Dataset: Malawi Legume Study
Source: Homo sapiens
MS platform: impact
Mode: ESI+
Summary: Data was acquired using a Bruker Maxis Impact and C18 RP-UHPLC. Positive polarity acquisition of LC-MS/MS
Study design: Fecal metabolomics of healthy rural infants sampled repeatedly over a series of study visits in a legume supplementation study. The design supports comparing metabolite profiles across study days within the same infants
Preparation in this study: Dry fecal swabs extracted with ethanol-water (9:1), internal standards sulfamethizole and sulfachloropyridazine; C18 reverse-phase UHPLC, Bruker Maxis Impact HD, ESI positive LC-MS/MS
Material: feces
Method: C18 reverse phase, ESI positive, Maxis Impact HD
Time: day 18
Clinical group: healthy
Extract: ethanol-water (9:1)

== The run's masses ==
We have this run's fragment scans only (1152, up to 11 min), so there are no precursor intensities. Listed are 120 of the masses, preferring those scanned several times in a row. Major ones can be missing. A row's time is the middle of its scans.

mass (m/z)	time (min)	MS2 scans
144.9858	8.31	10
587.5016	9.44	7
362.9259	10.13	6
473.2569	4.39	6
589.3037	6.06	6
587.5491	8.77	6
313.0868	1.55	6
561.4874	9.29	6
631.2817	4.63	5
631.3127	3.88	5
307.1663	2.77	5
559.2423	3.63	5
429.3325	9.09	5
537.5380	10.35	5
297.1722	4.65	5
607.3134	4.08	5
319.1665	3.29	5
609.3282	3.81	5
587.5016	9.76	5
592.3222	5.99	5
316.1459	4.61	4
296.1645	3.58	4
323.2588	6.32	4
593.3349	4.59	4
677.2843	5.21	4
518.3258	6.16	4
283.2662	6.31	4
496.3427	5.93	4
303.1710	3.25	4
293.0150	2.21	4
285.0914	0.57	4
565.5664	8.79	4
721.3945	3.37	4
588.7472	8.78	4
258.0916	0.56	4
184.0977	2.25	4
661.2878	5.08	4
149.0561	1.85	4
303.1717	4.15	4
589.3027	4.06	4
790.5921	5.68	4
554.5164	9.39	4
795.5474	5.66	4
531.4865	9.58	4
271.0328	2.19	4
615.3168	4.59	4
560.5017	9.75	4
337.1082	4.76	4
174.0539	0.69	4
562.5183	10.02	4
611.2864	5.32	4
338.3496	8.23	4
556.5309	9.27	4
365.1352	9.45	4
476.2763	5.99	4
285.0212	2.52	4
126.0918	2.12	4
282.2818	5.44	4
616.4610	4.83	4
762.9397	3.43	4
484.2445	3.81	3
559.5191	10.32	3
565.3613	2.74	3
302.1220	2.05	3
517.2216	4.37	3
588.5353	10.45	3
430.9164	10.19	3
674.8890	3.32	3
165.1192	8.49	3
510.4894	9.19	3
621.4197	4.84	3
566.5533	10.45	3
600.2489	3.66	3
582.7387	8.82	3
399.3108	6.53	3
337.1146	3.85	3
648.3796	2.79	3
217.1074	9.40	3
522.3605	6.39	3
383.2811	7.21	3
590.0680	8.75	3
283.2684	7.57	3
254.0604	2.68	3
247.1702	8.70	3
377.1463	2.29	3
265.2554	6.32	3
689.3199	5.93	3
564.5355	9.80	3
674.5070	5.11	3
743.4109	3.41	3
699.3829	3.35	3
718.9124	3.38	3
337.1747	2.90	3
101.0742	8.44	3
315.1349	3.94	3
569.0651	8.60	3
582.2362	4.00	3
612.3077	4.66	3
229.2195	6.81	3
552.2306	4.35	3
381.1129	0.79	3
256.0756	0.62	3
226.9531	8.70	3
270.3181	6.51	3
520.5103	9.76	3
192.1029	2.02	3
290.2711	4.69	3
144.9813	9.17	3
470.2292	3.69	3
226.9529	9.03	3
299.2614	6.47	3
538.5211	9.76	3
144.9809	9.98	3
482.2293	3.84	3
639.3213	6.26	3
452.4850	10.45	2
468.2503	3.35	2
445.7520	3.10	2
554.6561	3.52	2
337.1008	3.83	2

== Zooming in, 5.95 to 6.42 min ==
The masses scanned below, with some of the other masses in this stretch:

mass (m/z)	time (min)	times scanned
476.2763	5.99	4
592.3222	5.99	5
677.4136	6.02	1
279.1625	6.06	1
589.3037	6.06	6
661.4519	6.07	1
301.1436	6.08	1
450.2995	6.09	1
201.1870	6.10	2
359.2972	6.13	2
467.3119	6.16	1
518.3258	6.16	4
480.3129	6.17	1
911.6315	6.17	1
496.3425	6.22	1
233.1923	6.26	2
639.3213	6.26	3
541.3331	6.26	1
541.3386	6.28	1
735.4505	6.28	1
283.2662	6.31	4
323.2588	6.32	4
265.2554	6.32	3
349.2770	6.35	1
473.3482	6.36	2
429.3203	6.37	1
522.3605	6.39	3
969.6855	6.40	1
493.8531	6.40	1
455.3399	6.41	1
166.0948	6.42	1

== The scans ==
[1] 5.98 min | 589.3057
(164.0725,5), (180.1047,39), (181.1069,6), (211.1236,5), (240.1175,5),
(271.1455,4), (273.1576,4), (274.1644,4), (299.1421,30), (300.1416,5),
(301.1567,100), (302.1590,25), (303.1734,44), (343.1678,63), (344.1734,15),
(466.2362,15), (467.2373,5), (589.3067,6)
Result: Fragments: 303.1734 C22H23O+, 299.1421 C22H19O+, 240.1175 C7H18N3O6+. Ion C33H41N4O6+, likely [M+H]+ of C33H40N4O6; structure open. Confidence 0.91. Class: Tetrapyrroles and derivatives.

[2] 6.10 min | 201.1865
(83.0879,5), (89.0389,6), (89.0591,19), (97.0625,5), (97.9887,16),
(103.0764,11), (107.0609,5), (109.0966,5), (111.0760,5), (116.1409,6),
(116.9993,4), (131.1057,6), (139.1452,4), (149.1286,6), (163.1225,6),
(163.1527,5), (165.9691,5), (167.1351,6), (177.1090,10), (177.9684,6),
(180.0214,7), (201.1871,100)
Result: Fragments with one fitting formula: 103.0764 C5H11O2+. No confident formula. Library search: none.

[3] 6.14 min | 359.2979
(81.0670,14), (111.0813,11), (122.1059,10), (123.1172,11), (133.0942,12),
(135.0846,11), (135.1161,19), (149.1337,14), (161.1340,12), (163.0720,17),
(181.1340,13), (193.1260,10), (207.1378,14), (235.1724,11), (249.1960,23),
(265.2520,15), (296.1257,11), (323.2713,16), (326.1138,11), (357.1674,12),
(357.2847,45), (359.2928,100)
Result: Ion formula probably C24H39O2+. A better scan would help confirm this.

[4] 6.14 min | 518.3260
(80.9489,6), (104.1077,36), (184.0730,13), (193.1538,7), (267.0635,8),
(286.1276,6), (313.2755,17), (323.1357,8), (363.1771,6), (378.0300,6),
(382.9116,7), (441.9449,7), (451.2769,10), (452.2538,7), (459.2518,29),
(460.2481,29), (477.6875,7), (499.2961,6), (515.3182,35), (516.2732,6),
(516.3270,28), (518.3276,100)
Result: Mass differences fit C3H9N to 459.2518. Fragments with one fitting formula: 104.1077 C5H14NO+. No confident formula. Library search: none.

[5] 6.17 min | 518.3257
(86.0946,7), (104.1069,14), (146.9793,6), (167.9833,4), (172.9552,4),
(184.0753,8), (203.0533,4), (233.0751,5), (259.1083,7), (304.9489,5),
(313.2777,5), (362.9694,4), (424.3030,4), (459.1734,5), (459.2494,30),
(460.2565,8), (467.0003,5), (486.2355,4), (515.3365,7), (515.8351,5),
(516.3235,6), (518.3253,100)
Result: Mass differences fit C3H9N to 459.2494. A weak lead: LPC 16:0, C24H50NO7P, [M+Na]+. A better scan would help confirm this. Confidence 0.51.

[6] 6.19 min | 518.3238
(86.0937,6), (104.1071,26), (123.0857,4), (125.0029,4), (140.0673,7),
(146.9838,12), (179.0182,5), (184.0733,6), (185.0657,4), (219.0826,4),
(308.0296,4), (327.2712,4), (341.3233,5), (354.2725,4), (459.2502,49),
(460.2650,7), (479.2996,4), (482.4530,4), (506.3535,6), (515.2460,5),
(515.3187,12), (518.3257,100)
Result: Mass differences fit C3H9N to 459.2502. Assigned product ions: 459.2502 C21H41NaO7P+, 146.9838 C4H4O4P+, 140.0673 C5H11NNaO2+, 104.1071 C5H14NO+. Likely the lipid LPC 16:0 (C24H50NO7P, [M+Na]+). Confidence 0.75.

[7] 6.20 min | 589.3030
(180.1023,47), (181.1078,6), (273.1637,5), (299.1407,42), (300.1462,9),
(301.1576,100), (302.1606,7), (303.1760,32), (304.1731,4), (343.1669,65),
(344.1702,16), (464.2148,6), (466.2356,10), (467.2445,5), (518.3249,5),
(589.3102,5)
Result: Fragment formulas: 301.1576 C22H21O+, 180.1023 C10H14NO2+. Ion C33H41N4O6+, likely [M+H]+ of C33H40N4O6; structure open. Confidence 0.90. Class: Tetrapyrroles and derivatives.

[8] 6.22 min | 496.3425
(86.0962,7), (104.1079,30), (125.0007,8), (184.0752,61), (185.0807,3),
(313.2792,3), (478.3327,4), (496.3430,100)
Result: Elutes with scan 6, and the two masses fit one molecule, C24H50NO7P, as [M+Na]+ there and [M+H]+ here. Assigned ions: 184.0752 C12H10NO+, 125.0007 C2H6O4P+, 104.1079 C5H14NO+, 86.0962 C5H12N+. Level 3: LPC 16:0 | C24H50NO7P | [M+H]+.

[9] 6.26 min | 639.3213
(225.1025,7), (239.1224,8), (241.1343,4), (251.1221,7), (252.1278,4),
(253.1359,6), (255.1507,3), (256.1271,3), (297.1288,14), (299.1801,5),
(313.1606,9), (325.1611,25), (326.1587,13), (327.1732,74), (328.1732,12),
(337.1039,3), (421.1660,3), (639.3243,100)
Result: Ranked ion formulas (unconfirmed): C34H47N4O6S+ 0.08. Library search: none.

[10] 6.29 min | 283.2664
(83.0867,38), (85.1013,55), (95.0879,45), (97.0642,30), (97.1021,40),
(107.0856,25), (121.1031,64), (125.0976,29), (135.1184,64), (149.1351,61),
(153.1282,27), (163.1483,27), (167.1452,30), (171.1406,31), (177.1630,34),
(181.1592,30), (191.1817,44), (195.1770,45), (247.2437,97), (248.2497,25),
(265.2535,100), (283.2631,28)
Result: Mass differences fit 2 H2O to 247.2437. Fragments with one fitting formula: 97.1021 C7H13+, 83.0867 C6H11+. No confident formula. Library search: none.

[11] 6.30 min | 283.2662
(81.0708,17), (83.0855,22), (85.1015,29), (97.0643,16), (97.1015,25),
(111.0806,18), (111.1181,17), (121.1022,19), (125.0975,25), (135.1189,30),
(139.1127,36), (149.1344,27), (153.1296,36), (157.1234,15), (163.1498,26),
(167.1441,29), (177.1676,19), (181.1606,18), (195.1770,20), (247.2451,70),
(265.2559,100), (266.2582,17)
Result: Mass differences fit H2O to 265.2559, 2 H2O to 247.2451. Fragments with one fitting formula: 167.1441 C11H19O+, 139.1127 C9H15O+, 125.0975 C8H13O+, 83.0855 C6H11+, 81.0708 C6H9+. No confident formula. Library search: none.

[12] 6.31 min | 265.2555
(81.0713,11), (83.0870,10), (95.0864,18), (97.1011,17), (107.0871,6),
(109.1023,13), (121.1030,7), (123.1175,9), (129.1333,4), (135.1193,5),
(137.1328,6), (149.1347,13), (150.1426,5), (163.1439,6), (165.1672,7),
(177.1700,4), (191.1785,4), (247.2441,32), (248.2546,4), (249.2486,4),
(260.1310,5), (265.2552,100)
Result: Mass differences fit H2O to 247.2441. Fragments with one fitting formula: 109.1023 C8H13+, 95.0864 C7H11+. No confident formula. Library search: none.

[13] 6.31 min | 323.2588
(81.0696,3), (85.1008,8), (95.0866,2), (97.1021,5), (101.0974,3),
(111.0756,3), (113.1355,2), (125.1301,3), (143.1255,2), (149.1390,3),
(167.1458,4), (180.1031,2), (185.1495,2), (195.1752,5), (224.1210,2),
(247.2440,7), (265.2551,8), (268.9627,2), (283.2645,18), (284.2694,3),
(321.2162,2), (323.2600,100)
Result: Ion formula C20H35O3+; adduct and structure open.

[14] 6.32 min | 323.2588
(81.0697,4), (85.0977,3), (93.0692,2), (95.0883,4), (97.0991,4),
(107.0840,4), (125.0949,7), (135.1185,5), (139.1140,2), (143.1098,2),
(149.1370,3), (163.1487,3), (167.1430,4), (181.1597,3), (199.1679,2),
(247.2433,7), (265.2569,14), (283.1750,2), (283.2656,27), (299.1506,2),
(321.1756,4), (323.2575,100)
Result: Ion formula C20H35O3+; adduct and structure open. A better scan would help confirm this. Confidence 0.92.
Possible structures for C20H34O3 [M+H]+ (probability):
  oxiren-2-yl (Z)-octadec-9-enoate, CCCCCCCCC=CCCCCCCCC(=O)OC1=CO1, p=19%
  3-[(E)-hexadec-1-enyl]oxolane-2,5-dione, CCCCCCCCCCCCCCC=CC1CC(=O)OC1=O, p=9%
  3-hexadec-8-enyloxolane-2,5-dione, CCCCCCCC=CCCCCCCCC1CC(=O)OC1=O, p=3%
  none of these, p=69%

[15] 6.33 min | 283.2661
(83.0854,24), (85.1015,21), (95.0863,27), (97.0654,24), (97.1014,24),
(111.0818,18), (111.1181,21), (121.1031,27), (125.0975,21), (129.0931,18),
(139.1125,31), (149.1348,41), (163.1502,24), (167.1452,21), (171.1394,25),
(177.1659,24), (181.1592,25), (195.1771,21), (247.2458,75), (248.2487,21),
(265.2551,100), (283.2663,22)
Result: Mass differences fit H2O to 265.2551, 2 H2O to 247.2458. Fragments with one fitting formula: 171.1394 C10H19O2+, 139.1125 C9H15O+, 111.1181 C8H15+, 95.0863 C7H11+, 83.0854 C6H11+. No confident formula. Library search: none.

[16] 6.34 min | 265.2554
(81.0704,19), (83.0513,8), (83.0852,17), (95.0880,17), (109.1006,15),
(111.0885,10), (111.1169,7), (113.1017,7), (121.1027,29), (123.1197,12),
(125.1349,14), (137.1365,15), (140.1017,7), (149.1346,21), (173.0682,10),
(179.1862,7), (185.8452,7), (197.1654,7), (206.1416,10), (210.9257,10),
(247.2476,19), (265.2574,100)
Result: No confident formula. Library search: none.

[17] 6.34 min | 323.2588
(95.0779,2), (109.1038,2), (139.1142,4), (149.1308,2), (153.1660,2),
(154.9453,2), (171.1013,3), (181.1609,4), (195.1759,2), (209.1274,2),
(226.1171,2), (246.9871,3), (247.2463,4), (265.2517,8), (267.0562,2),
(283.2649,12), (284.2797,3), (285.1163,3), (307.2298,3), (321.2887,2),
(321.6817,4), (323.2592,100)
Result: Assigned ions: 265.2517 C18H33O+, 195.1759 C13H23O+, 171.1013 C9H15O3+. Ion formula probably C20H35O3+.

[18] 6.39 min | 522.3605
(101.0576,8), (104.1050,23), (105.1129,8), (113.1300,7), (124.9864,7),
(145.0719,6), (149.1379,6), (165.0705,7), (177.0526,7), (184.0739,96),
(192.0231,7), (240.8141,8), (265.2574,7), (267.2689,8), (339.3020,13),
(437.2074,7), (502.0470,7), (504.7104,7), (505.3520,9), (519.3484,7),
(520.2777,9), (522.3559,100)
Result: Ion formula C26H53NO7P+; adduct and structure open. Confidence 0.96. Class: Glycerophospholipids. A better scan would help confirm this.

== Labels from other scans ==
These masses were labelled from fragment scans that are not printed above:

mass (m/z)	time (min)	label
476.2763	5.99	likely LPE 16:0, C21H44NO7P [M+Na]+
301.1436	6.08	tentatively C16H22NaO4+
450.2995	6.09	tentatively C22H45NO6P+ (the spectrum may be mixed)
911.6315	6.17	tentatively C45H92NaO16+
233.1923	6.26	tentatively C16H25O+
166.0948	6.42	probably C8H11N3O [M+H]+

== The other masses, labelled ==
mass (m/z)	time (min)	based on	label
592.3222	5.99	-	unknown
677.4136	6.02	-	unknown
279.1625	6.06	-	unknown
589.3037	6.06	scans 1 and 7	probably C33H40N4O6 [M+H]+
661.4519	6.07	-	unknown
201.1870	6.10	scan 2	unknown
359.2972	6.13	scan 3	tentatively C24H39O2+
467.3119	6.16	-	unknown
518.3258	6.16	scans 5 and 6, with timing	probably [M+Na]+ of the molecule that gives 496.3425 (LPC 16:0)
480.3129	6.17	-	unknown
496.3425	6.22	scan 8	LPC 16:0, C24H50NO7P [M+H]+
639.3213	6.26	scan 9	unknown
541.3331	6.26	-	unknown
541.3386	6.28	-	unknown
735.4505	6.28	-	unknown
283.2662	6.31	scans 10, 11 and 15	unknown
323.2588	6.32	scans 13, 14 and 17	probably C20H35O3+
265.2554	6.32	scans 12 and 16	unknown
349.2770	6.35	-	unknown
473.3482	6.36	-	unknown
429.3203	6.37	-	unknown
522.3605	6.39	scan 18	probably C26H53NO7P+
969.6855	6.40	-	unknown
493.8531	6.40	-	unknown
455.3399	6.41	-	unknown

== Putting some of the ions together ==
- At 6.22 min, 2 masses probably come from one molecule, LPC 16:0 (C24H50NO7P): 496.3425 [M+H]+ and 518.3258 [M+Na]+.